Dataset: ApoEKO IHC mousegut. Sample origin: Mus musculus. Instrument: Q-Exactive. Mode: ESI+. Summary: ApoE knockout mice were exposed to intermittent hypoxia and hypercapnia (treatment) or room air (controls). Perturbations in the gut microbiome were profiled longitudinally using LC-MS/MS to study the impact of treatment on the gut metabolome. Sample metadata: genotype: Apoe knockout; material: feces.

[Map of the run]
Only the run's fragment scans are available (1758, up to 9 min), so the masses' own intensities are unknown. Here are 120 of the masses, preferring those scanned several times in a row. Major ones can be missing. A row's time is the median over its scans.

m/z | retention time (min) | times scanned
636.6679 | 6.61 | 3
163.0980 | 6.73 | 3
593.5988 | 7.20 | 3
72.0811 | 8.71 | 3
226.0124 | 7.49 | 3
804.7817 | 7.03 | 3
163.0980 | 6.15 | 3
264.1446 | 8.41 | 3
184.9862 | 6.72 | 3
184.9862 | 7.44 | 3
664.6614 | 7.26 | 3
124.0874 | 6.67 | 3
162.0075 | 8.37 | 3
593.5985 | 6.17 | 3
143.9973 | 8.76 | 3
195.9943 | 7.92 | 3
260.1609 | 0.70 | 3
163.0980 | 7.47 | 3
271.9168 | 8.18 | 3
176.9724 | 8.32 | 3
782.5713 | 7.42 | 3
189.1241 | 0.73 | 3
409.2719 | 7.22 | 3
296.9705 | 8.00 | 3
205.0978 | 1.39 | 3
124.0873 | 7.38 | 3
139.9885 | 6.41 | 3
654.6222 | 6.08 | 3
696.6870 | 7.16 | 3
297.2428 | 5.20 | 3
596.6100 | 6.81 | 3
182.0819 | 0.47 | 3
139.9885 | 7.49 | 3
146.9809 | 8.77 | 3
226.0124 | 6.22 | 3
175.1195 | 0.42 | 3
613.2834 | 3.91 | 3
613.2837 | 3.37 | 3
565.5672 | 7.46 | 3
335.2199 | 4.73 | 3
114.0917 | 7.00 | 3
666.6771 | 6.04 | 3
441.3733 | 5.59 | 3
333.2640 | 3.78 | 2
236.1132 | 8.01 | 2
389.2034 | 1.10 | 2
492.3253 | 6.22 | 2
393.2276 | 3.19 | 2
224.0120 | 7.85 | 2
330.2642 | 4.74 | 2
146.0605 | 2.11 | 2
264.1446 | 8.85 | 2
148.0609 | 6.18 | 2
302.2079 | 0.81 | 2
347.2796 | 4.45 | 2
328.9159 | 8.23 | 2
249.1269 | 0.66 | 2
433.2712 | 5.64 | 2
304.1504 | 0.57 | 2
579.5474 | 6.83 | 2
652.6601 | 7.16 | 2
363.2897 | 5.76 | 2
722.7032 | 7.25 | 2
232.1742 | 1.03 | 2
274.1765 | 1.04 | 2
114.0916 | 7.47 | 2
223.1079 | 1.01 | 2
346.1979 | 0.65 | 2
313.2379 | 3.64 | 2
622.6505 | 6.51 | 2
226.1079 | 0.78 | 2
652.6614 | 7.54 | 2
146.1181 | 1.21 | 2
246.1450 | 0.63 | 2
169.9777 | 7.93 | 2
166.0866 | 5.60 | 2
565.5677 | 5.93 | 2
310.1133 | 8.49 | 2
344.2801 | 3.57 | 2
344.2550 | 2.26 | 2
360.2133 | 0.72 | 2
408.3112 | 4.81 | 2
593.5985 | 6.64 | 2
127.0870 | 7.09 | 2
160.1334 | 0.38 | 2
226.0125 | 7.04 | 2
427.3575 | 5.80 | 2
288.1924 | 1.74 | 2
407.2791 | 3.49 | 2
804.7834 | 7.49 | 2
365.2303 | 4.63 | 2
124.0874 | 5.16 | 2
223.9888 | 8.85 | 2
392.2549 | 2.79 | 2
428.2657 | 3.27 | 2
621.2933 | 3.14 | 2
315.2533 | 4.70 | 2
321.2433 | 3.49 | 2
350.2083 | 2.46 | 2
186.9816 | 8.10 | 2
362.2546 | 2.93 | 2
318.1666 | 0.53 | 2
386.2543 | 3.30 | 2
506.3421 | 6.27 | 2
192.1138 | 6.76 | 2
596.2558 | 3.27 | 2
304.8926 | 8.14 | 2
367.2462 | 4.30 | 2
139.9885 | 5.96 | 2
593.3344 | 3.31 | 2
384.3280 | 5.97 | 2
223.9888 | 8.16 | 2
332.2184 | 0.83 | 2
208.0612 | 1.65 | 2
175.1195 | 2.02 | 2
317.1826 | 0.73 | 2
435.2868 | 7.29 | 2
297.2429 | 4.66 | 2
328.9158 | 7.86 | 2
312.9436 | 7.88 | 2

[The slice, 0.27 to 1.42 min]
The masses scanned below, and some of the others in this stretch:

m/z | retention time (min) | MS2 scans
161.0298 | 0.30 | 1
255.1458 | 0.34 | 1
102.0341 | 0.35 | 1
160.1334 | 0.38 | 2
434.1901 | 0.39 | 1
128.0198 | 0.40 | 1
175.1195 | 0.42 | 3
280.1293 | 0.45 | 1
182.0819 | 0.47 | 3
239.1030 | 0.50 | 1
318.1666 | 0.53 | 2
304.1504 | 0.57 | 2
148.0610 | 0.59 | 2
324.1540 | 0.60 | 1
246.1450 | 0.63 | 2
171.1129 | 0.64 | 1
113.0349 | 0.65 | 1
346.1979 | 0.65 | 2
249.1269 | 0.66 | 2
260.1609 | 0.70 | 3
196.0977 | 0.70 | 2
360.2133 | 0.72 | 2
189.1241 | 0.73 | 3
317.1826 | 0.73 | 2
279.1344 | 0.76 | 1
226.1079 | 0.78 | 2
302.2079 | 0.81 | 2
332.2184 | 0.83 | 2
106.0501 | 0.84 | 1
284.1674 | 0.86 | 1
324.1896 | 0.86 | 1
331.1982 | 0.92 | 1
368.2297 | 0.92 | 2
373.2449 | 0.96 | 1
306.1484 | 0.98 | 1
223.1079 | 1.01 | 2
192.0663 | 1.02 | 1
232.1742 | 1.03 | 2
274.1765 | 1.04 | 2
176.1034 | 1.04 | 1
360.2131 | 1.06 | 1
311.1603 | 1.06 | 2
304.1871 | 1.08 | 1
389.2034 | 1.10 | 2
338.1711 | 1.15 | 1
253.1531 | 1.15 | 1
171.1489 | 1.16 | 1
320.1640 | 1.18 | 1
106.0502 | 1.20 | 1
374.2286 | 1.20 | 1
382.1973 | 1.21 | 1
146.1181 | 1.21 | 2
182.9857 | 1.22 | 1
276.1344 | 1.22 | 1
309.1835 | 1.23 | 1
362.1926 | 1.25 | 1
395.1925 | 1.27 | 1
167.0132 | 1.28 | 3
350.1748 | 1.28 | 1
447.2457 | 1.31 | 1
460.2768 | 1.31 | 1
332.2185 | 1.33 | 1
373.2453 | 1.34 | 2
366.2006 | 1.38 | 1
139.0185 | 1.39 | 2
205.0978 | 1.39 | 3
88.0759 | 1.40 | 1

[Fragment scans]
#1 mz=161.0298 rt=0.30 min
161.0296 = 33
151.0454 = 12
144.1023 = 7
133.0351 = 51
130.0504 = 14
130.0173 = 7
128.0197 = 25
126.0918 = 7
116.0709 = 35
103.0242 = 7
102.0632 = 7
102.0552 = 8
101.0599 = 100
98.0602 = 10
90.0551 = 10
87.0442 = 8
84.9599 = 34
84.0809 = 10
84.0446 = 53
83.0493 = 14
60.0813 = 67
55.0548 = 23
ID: Precursor loses CO to 133.0351. Fragments with one fitting formula: 90.0551 C3H8NO2+.

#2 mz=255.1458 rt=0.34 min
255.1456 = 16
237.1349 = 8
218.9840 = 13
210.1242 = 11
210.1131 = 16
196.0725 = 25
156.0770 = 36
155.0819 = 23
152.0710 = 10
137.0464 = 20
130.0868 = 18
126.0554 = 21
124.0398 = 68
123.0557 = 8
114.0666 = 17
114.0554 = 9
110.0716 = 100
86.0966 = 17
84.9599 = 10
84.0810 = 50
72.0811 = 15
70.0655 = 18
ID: Tentative composition C11H19N4O3+. The call may need more than this one scan. (p = 0.79).
Annotated peaks: 70.0655 C4H8N+; 72.0811 C4H10N+; 84.0810 C5H10N+; 86.0966 C5H12N+; 110.0716 C5H8N3+; 114.0554 C5H8NO2+; 114.0666 C4H8N3O+; 123.0557 C6H7N2O+; 124.0398 C6H6NO2+; 126.0554 C6H8NO2+; 130.0868 C6H12NO2+; 137.0464 C5H5N4O+; 152.0710 C8H10NO2+; 155.0819 C7H11N2O2+; 156.0770 C6H10N3O2+ (C5H9NO lost); 196.0725 C8H10N3O3+ (C3H9N lost); 210.1242 C10H16N3O2+ (CH3NO lost); 237.1349 C11H17N4O2+ (H2O lost); 255.1456 C11H19N4O3+ precursor

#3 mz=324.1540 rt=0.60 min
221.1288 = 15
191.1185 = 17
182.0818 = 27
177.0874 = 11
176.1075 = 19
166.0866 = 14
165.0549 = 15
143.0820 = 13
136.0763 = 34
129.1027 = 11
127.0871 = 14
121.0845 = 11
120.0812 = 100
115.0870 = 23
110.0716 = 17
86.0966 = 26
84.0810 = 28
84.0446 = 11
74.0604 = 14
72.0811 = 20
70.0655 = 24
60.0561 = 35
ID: C13H23N3NaO5+; most likely C13H23N3O5 as [M+Na]+. No structure assigned. This ion alone may not settle the call. (p = 0.73).
Annotated peaks: 70.0655 C4H8N+; 72.0811 C4H10N+; 74.0604 C3H8NO+; 84.0446 C4H6NO+; 84.0810 C5H10N+; 86.0966 C5H12N+; 110.0716 C5H8N3+; 115.0870 C5H11N2O+; 120.0812 C8H10N+; 127.0871 C6H11N2O+; 129.1027 C6H13N2O+; 136.0763 C8H10NO+; 143.0820 C6H11N2O2+; 165.0549 C9H9O3+; 166.0866 C9H12NO2+; 176.1075 C11H14NO+; 177.0874 C6H13N2O4+; 182.0818 C9H12NO3+; 191.1185 C11H15N2O+; 221.1288 C12H17N2O2+

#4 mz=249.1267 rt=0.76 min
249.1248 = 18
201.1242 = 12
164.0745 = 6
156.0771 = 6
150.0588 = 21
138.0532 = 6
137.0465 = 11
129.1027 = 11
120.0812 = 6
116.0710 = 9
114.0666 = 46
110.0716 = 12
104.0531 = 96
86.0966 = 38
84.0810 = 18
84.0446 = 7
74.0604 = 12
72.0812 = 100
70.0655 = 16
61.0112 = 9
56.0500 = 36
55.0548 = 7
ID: [M+H]+ of C10H20N2O3S; a weak lead is met-val, CSCCC(N)C(=O)NC(C(=O)O)C(C)C or something close to it. (p = 0.51). Class: Carboxylic acids and derivatives.
Candidates for C10H20N2O3S [M+H]+, with the chance of each: 0.11 met-val, CSCCC(N)C(=O)NC(C(=O)O)C(C)C; 0.05 CSCCC(NC(=O)C(N)C(C)C)C(=O)O; 0.84 none of these
Annotated peaks: 55.0548 C4H7+; 56.0500 C3H6N+; 61.0112 C2H5S+; 70.0655 C4H8N+; 72.0812 C4H10N+; 74.0604 C3H8NO+; 84.0446 C4H6NO+; 84.0810 C5H10N+; 86.0966 C5H12N+; 104.0531 C4H10NS+; 120.0812 C8H10N+; 129.1027 C6H13N2O+; 150.0588 C5H12NO2S+ (C5H9NO lost); 164.0745 C6H14NO2S+ (C4H7NO lost); 201.1242 C9H17N2O3+ (CH4S lost); 249.1248 C10H21N2O3S+ precursor

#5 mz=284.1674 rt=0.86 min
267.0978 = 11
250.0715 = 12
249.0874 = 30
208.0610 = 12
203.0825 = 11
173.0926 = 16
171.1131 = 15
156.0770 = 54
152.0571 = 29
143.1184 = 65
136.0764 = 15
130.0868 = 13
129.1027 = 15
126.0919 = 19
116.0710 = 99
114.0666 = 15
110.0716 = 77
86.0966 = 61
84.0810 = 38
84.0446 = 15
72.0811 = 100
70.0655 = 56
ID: Fragments with one fitting formula: 136.0764 C8H10NO+, 130.0868 C6H12NO2+, 126.0919 C7H12NO+, 116.0710 C5H10NO2+, 86.0966 C5H12N+, 84.0810 C5H10N+, 84.0446 C4H6NO+, 72.0811 C4H10N+, 70.0655 C4H8N+.

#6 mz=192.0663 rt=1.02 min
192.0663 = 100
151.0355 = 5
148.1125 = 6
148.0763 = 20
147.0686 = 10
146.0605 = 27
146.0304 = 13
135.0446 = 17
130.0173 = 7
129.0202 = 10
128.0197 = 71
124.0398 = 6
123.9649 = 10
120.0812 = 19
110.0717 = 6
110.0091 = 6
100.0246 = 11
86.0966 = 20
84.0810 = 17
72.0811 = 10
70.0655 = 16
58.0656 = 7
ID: Tentative composition C10H10NO3+. May be an in-source fragment.

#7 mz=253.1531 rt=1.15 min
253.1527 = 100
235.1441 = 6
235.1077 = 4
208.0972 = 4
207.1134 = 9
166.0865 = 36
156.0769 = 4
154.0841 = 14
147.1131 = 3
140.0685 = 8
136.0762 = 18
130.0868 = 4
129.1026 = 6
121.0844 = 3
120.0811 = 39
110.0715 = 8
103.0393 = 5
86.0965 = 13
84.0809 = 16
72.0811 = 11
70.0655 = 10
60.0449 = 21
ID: Tentative composition C11H22N2NaO3+. (p = 0.72). Class: Carboxylic acids and derivatives.
Annotated peaks: 60.0449 C2H6NO+; 70.0655 C4H8N+; 72.0811 C4H10N+; 84.0809 C5H10N+; 86.0965 C5H12N+; 103.0393 C4H7O3+; 120.0811 C8H10N+; 129.1026 C6H13N2O+; 130.0868 C6H12NO2+; 136.0762 C8H10NO+; 140.0685 C5H11NNaO2+; 147.1131 C6H15N2O2+; 154.0841 C6H13NNaO2+ (C5H9NO lost); 166.0865 C9H12NO2+; 253.1527 C11H22N2NaO3+ precursor

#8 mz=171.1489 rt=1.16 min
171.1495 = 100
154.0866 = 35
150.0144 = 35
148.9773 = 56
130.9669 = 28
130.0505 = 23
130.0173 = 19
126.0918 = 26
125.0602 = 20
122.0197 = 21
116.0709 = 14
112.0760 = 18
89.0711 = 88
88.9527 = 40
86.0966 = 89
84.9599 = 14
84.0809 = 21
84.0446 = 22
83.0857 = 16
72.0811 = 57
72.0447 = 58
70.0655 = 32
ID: C9H19N2O+; most likely C9H18N2O as [M+H]+. No structure assigned. This scan alone may not settle the call. (p = 0.71).
Annotated peaks: 70.0655 C4H8N+; 72.0447 C3H6NO+ (C6H13N lost); 72.0811 C4H10N+ (C5H9NO lost); 83.0857 C6H11+ (C3H8N2O lost); 84.0446 C4H6NO+ (C5H13N lost); 84.0809 C5H10N+ (C4H9NO lost); 86.0966 C5H12N+ (C4H7NO lost); 89.0711 C3H9N2O+ (C6H10 lost); 112.0760 C6H10NO+ (C3H9N lost); 126.0918 C7H12NO+ (C2H7N lost); 171.1495 C9H19N2O+ precursor

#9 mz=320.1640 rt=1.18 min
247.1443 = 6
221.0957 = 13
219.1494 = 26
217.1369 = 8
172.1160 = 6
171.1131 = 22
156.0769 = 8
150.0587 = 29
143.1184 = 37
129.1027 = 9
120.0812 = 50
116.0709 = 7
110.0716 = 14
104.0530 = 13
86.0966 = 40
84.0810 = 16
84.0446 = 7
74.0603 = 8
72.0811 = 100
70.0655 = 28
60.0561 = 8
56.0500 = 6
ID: C13H26N3O4S+; most likely C13H25N3O4S as [M+H]+. No structure assigned. (p = 1.00).
Candidates for C13H25N3O4S [M+H]+, with the chance of each: 0.28 Val-Ala-Met, CSCCC(NC(=O)C(C)NC(=O)C(N)C(C)C)C(=O)O; 0.72 none of these
Annotated peaks: 56.0500 C3H6N+; 70.0655 C4H8N+; 72.0811 C4H10N+; 74.0603 C3H8NO+; 84.0446 C4H6NO+; 84.0810 C5H10N+; 86.0966 C5H12N+; 104.0530 C4H10NS+; 110.0716 C5H8N3+; 116.0709 C5H10NO2+; 120.0812 C8H10N+; 129.1027 C6H13N2O+; 143.1184 C7H15N2O+; 150.0587 C5H12NO2S+; 156.0769 C6H10N3O2+; 171.1131 C8H15N2O2+; 217.1369 C10H21N2OS+; 219.1494 C13H19N2O+; 221.0957 C8H17N2O3S+ (C5H9NO lost)

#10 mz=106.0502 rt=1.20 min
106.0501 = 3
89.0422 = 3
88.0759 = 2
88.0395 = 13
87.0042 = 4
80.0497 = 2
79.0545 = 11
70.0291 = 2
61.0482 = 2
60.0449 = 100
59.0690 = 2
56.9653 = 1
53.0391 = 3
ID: Likely SERINE, NC(CO)C(=O)O (C3H7NO3, [M+H]+). (p = 0.85). Class: Carboxylic acids and derivatives.
Candidates for C3H7NO3 [M+H]+, with the chance of each: 0.85 SERINE, NC(CO)C(=O)O; 0.15 none of these
Annotated peaks: 60.0449 C2H6NO+ (CH2O2 lost); 88.0395 C3H6NO2+ (H2O lost); 106.0501 C3H8NO3+ precursor

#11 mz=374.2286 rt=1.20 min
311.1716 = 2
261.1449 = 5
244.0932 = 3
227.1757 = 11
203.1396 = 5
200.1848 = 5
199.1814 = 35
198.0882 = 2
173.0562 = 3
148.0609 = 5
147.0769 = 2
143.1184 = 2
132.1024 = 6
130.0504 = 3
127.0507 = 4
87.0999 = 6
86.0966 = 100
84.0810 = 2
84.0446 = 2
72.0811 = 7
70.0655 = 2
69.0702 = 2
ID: [M+H]+ of C17H31N3O6; a weak lead is Ile-Ile-Glu, CCC(C)C(N)C(=O)NC(C(=O)NC(CCC(=O)O)C(=O)O)C(C)CC or something close to it. (p = 0.51).
Candidates for C17H31N3O6 [M+H]+, with the chance of each: 0.16 Ile-Ile-Glu, CCC(C)C(N)C(=O)NC(C(=O)NC(CCC(=O)O)C(=O)O)C(C)CC; 0.10 Leu-Leu-Glu, CC(C)CC(N)C(=O)NC(CC(C)C)C(=O)NC(CCC(=O)O)C(=O)O; 0.07 Ile-Leu-Glu, CCC(C)C(N)C(=O)NC(CC(C)C)C(=O)NC(CCC(=O)O)C(=O)O; 0.05 Leu-Ile-Glu, CCC(C)C(NC(=O)C(N)CC(C)C)C(=O)NC(CCC(=O)O)C(=O)O; 0.62 none of these
Annotated peaks: 72.0811 C4H10N+; 86.0966 C5H12N+; 127.0507 C5H7N2O2+; 132.1024 C6H14NO2+; 148.0609 C5H10NO4+; 199.1814 C11H23N2O+; 203.1396 C9H19N2O3+; 227.1757 C12H23N2O2+; 261.1449 C11H21N2O5+

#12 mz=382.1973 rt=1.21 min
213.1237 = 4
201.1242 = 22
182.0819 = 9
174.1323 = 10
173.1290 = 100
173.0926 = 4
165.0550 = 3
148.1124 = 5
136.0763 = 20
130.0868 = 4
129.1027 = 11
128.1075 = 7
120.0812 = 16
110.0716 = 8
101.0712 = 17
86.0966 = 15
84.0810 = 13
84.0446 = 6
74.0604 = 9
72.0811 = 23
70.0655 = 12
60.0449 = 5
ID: C18H28N3O6+; most likely C18H27N3O6 as [M+H]+. No structure assigned. (p = 0.96). Class: Polypeptides.
Annotated peaks: 60.0449 C2H6NO+; 70.0655 C4H8N+; 72.0811 C4H10N+; 74.0604 C3H8NO+; 84.0446 C4H6NO+; 84.0810 C5H10N+; 86.0966 C5H12N+; 101.0712 C4H9N2O+; 110.0716 C5H8N3+; 120.0812 C8H10N+; 128.1075 C7H14NO+; 129.1027 C6H13N2O+; 136.0763 C8H10NO+; 148.1124 C10H14N+; 173.0926 C7H13N2O3+; 173.1290 C8H17N2O2+; 182.0819 C9H12NO3+; 201.1242 C9H17N2O3+

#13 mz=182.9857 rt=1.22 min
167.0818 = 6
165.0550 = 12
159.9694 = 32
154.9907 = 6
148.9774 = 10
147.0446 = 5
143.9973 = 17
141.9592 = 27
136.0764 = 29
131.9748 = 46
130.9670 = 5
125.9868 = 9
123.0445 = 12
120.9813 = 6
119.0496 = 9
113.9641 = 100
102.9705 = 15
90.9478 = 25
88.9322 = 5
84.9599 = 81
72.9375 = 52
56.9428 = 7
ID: Reads as inorganic or metal-containing ion. (p = 0.80)

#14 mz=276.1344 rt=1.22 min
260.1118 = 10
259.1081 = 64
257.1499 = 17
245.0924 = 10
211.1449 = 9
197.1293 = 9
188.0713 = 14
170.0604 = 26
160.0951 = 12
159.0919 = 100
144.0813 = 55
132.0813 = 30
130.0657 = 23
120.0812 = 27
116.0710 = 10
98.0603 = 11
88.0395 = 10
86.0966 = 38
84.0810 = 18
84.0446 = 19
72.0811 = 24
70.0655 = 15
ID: [M+H]+ of C14H17N3O3; a weak lead is tryptophylalanine, CC(NC(=O)C(N)Cc1c[nH]c2ccccc12)C(=O)O or something close to it. (p = 0.63). Class: Carboxylic acids and derivatives.
Annotated peaks: 70.0655 C4H8N+; 72.0811 C4H10N+; 84.0446 C4H6NO+; 84.0810 C5H10N+; 86.0966 C5H12N+; 88.0395 C3H6NO2+; 98.0603 C5H8NO+; 116.0710 C5H10NO2+; 120.0812 C8H10N+; 130.0657 C9H8N+; 132.0813 C9H10N+; 144.0813 C10H10N+; 159.0919 C10H11N2+; 170.0604 C11H8NO+; 188.0713 C11H10NO2+ (C3H8N2O lost); 245.0924 C13H13N2O3+ (CH5N lost); 259.1081 C14H15N2O3+ (NH3 lost)

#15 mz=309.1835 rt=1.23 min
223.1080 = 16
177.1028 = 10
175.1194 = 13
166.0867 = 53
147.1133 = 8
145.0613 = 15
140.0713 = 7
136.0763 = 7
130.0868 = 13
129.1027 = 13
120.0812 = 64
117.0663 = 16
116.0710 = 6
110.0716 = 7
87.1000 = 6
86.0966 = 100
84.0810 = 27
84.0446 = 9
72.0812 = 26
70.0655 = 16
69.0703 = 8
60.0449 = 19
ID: Fragments with one fitting formula: 147.1133 C6H15N2O2+, 140.0713 C7H10NO2+, 136.0763 C8H10NO+, 130.0868 C6H12NO2+, 129.1027 C6H13N2O+, 120.0812 C8H10N+, 117.0663 C4H9N2O2+, 116.0710 C5H10NO2+, 110.0716 C5H8N3+, 86.0966 C5H12N+, 84.0810 C5H10N+, 84.0446 C4H6NO+, 72.0812 C4H10N+, 70.0655 C4H8N+, 69.0703 C5H9+, 60.0449 C2H6NO+.

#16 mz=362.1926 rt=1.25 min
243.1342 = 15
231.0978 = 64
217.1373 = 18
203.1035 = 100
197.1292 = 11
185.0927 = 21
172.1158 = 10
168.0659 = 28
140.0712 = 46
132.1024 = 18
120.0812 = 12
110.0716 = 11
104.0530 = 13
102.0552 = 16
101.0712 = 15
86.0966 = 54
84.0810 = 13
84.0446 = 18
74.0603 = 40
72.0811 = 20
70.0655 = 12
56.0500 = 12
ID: C15H28N3O7+; most likely C15H27N3O7 as [M+H]+. No structure assigned. (p = 0.97). Class: Polypeptides.
Candidates for C15H27N3O7 [M+H]+, with the chance of each: 0.25 Thr-Glu-Leu, CC(C)CC(NC(=O)C(CCC(=O)O)NC(=O)C(N)C(C)O)C(=O)O; 0.09 Thr-Glu-Ile, CCC(C)C(NC(=O)C(CCC(=O)O)NC(=O)C(N)C(C)O)C(=O)O; 0.66 none of these
Annotated peaks: 56.0500 C3H6N+; 70.0655 C4H8N+; 72.0811 C4H10N+; 74.0603 C3H8NO+; 84.0446 C4H6NO+; 84.0810 C5H10N+; 86.0966 C5H12N+; 101.0712 C4H9N2O+; 102.0552 C4H8NO2+; 110.0716 C5H8N3+; 120.0812 C8H10N+; 132.1024 C6H14NO2+; 140.0712 C7H10NO2+; 168.0659 C8H10NO3+; 185.0927 C8H13N2O3+; 197.1292 C10H17N2O2+; 203.1035 C8H15N2O4+; 231.0978 C9H15N2O5+; 243.1342 C11H19N2O4+

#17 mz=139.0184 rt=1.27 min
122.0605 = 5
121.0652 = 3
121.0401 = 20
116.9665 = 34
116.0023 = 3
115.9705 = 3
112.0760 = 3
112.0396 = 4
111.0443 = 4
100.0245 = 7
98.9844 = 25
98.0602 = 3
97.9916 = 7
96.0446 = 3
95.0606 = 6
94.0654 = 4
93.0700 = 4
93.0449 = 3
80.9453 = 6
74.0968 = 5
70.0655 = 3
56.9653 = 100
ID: Reads as calcium adduct ion (CaC4H7N2O+). (p = 0.55)

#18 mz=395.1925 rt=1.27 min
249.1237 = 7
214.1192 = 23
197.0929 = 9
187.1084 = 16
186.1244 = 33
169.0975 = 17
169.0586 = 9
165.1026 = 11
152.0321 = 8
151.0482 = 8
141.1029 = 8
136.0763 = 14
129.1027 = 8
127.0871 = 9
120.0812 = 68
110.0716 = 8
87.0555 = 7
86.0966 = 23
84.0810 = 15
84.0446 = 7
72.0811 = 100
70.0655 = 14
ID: C18H27N4O6+; most likely C18H26N4O6 as [M+H]+. No structure assigned. This scan alone may not settle the call. (p = 0.74).
Candidates for C18H26N4O6 [M+H]+, with the chance of each: 0.23 Val-Asn-Tyr, CC(C)C(N)C(=O)NC(CC(N)=O)C(=O)NC(Cc1ccc(O)cc1)C(=O)O; 0.77 none of these
Annotated peaks: 70.0655 C4H8N+; 72.0811 C4H10N+; 84.0446 C4H6NO+; 84.0810 C5H10N+; 86.0966 C5H12N+; 87.0555 C3H7N2O+; 110.0716 C5H8N3+; 120.0812 C8H10N+; 127.0871 C6H11N2O+; 129.1027 C6H13N2O+; 136.0763 C8H10NO+; 141.1029 C7H13N2O+; 165.1026 C9H13N2O+; 169.0975 C8H13N2O2+; 186.1244 C8H16N3O2+; 187.1084 C8H15N2O3+; 197.0929 C9H13N2O3+; 214.1192 C9H16N3O3+; 249.1237 C13H17N2O3+

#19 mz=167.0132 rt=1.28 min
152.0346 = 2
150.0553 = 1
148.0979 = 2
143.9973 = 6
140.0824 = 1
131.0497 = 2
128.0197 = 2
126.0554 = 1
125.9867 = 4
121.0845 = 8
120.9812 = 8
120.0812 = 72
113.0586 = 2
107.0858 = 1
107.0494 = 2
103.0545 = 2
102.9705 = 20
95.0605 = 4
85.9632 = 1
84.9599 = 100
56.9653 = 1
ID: Reads as calcium adduct ion (CaC5H7N2O2+). (p = 0.86)

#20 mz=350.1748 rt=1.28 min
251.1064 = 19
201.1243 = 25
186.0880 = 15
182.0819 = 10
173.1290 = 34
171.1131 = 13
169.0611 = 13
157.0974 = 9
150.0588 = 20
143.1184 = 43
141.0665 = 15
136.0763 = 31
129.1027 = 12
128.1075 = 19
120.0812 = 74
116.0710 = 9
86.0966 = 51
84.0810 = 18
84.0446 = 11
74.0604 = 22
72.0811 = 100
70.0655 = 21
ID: [M+H]+ of C14H27N3O5S; a weak lead is Val-Thr-Met, CSCCC(NC(=O)C(NC(=O)C(N)C(C)C)C(C)O)C(=O)O or something close to it. (p = 0.52).
Candidates for C14H27N3O5S [M+H]+, with the chance of each: 0.39 Val-Thr-Met, CSCCC(NC(=O)C(NC(=O)C(N)C(C)C)C(C)O)C(=O)O; 0.61 none of these
Annotated peaks: 70.0655 C4H8N+; 72.0811 C4H10N+; 74.0604 C3H8NO+; 84.0446 C4H6NO+; 84.0810 C5H10N+; 86.0966 C5H12N+; 116.0710 C5H10NO2+; 120.0812 C8H10N+; 128.1075 C7H14NO+; 129.1027 C6H13N2O+; 136.0763 C8H10NO+; 141.0665 C6H9N2O2+; 143.1184 C7H15N2O+; 150.0588 C5H12NO2S+; 157.0974 C7H13N2O2+; 169.0611 C7H9N2O3+; 171.1131 C8H15N2O2+; 173.1290 C8H17N2O2+; 182.0819 C9H12NO3+; 186.0880 C7H12N3O3+; 201.1243 C9H17N2O3+; 251.1064 C9H19N2O4S+ (C5H9NO lost)

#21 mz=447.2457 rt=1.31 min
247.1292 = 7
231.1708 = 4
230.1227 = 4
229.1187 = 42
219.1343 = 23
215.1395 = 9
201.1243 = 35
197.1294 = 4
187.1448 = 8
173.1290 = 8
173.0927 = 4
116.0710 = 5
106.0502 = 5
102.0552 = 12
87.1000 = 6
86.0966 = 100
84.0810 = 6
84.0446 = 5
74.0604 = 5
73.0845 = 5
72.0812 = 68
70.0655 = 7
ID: C19H35N4O8+; most likely C19H34N4O8 as [M+H]+. No structure assigned. This scan alone may not settle the call. (p = 0.75).
Annotated peaks: 70.0655 C4H8N+; 72.0812 C4H10N+; 74.0604 C3H8NO+; 84.0446 C4H6NO+; 84.0810 C5H10N+; 86.0966 C5H12N+; 102.0552 C4H8NO2+; 106.0502 C3H8NO3+; 116.0710 C5H10NO2+; 173.0927 C7H13N2O3+; 173.1290 C8H17N2O2+; 187.1448 C9H19N2O2+; 197.1294 C10H17N2O2+; 201.1243 C9H17N2O3+; 215.1395 C10H19N2O3+; 219.1343 C9H19N2O4+; 229.1187 C10H17N2O4+; 231.1708 C11H23N2O3+; 247.1292 C10H19N2O5+

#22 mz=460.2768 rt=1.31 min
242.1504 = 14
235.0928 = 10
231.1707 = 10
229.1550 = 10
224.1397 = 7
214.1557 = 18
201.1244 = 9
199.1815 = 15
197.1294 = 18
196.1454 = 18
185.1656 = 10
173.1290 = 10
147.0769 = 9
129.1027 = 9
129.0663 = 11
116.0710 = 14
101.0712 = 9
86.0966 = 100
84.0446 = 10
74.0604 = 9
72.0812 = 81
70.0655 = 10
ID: C20H38N5O7+; most likely C20H37N5O7 as [M+H]+. No structure assigned. (p = 0.89).
Annotated peaks: 70.0655 C4H8N+; 72.0812 C4H10N+; 74.0604 C3H8NO+; 84.0446 C4H6NO+; 86.0966 C5H12N+; 101.0712 C4H9N2O+; 116.0710 C5H10NO2+; 129.0663 C5H9N2O2+; 129.1027 C6H13N2O+; 147.0769 C5H11N2O3+; 173.1290 C8H17N2O2+; 185.1656 C10H21N2O+; 196.1454 C10H18N3O+; 197.1294 C10H17N2O2+; 199.1815 C11H23N2O+; 201.1244 C9H17N2O3+; 214.1557 C10H20N3O2+; 224.1397 C11H18N3O2+; 229.1550 C11H21N2O3+; 231.1707 C11H23N2O3+; 235.0928 C8H15N2O6+; 242.1504 C11H20N3O3+

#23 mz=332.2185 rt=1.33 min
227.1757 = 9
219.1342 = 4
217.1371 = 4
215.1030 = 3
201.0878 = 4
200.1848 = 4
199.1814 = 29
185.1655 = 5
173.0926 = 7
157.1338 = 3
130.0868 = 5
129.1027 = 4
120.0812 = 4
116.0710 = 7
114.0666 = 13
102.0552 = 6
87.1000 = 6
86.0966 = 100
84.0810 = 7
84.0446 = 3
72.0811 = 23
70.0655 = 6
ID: [M+H]+ of C15H29N3O5; a weak lead is Leu-Ser-Ile, CCC(C)C(NC(=O)C(CO)NC(=O)C(N)CC(C)C)C(=O)O or something close to it. (p = 0.52).
Annotated peaks: 70.0655 C4H8N+; 72.0811 C4H10N+; 84.0810 C5H10N+; 86.0966 C5H12N+; 102.0552 C4H8NO2+; 114.0666 C4H8N3O+; 116.0710 C5H10NO2+; 120.0812 C8H10N+; 130.0868 C6H12NO2+; 173.0926 C7H13N2O3+; 185.1655 C10H21N2O+; 199.1814 C11H23N2O+; 201.0878 C8H13N2O4+; 227.1757 C12H23N2O2+

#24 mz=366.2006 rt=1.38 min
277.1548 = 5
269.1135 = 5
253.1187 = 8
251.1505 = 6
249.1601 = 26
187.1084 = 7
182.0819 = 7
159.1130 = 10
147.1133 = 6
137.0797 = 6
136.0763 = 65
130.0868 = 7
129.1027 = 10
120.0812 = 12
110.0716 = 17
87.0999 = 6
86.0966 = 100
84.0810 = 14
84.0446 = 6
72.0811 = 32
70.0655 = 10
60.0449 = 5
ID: Fragments with one fitting formula: 159.1130 C7H15N2O2+, 147.1133 C6H15N2O2+, 136.0763 C8H10NO+, 130.0868 C6H12NO2+, 129.1027 C6H13N2O+, 120.0812 C8H10N+, 110.0716 C5H8N3+, 86.0966 C5H12N+, 84.0810 C5H10N+, 84.0446 C4H6NO+, 72.0811 C4H10N+, 70.0655 C4H8N+.

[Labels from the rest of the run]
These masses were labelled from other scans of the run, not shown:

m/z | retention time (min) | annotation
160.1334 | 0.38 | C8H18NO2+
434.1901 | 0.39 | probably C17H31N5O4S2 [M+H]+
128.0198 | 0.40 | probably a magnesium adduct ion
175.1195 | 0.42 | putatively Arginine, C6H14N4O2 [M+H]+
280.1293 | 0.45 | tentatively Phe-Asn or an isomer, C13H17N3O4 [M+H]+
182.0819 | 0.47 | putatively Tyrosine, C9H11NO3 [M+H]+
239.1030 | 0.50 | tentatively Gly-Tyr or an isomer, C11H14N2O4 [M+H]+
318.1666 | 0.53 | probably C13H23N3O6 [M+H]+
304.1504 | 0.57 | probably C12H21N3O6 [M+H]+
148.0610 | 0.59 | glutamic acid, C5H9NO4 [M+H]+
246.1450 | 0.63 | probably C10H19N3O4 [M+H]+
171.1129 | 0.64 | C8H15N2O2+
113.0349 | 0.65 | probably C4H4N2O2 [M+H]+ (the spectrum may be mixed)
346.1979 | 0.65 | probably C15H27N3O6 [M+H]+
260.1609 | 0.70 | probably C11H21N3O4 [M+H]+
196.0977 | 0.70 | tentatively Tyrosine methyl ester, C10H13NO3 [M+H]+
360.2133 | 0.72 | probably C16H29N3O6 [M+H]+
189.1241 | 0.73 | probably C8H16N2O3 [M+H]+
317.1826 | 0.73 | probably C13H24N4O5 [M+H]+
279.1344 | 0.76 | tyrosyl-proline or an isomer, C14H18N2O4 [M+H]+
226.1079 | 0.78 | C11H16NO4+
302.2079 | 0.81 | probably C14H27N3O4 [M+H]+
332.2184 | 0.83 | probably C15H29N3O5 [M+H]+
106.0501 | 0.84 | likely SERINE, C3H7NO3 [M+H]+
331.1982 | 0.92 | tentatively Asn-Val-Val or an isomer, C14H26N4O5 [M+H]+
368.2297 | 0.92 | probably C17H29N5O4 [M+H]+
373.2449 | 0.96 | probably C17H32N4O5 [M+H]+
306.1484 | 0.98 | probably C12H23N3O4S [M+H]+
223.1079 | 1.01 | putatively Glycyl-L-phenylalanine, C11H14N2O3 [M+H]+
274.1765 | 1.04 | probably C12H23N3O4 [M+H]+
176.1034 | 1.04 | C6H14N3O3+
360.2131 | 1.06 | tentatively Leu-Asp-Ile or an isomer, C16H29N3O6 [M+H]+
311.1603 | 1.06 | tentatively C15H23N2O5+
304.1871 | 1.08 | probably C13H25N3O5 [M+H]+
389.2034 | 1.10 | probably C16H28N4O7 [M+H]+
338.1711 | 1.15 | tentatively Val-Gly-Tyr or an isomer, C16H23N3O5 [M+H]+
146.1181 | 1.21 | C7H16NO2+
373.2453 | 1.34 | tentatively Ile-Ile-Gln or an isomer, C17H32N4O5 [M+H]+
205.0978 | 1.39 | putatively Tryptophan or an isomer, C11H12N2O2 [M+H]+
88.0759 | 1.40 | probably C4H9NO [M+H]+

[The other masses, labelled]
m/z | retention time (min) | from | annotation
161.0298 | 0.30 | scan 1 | unknown
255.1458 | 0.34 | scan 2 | tentatively C11H19N4O3+
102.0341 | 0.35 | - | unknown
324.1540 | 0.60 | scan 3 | probably C13H23N3O5 [M+Na]+
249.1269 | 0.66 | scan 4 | tentatively met-val or an isomer, C10H20N2O3S [M+H]+
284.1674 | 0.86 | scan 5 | unknown
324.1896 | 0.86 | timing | probably [M+Na]+ of the molecule that gives 302.2079 (C14H27N3O4)
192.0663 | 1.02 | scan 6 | tentatively C10H10NO3+
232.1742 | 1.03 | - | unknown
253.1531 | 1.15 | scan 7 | tentatively C11H22N2NaO3+
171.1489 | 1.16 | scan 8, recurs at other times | probably C9H18N2O [M+H]+ (perhaps background, or a peak's tail)
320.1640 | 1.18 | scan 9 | probably C13H25N3O4S [M+H]+
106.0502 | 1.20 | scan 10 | likely SERINE, C3H7NO3 [M+H]+
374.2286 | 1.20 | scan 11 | tentatively Ile-Ile-Glu or an isomer, C17H31N3O6 [M+H]+
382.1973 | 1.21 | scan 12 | probably C18H27N3O6 [M+H]+
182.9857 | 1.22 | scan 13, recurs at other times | probably an inorganic or metal-containing ion (perhaps background, or a peak's tail)
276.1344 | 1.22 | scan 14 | tentatively tryptophylalanine or an isomer, C14H17N3O3 [M+H]+
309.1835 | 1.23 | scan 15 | unknown
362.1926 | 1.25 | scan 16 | probably C15H27N3O7 [M+H]+
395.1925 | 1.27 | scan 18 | probably C18H26N4O6 [M+H]+
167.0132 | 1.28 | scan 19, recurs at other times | probably a calcium adduct ion (perhaps background, or a peak's tail)
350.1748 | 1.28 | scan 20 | tentatively Val-Thr-Met or an isomer, C14H27N3O5S [M+H]+
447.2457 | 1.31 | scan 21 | probably C19H34N4O8 [M+H]+
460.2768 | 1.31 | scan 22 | probably C20H37N5O7 [M+H]+
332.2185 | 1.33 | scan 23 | tentatively Leu-Ser-Ile or an isomer, C15H29N3O5 [M+H]+
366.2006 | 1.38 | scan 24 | unknown
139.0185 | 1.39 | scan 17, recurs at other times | probably a calcium adduct ion (perhaps background, or a peak's tail)

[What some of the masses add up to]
- At 0.81 min, 2 masses probably come from one molecule, C14H27N3O4: 302.2079 [M+H]+ and 324.1896 [M+Na]+.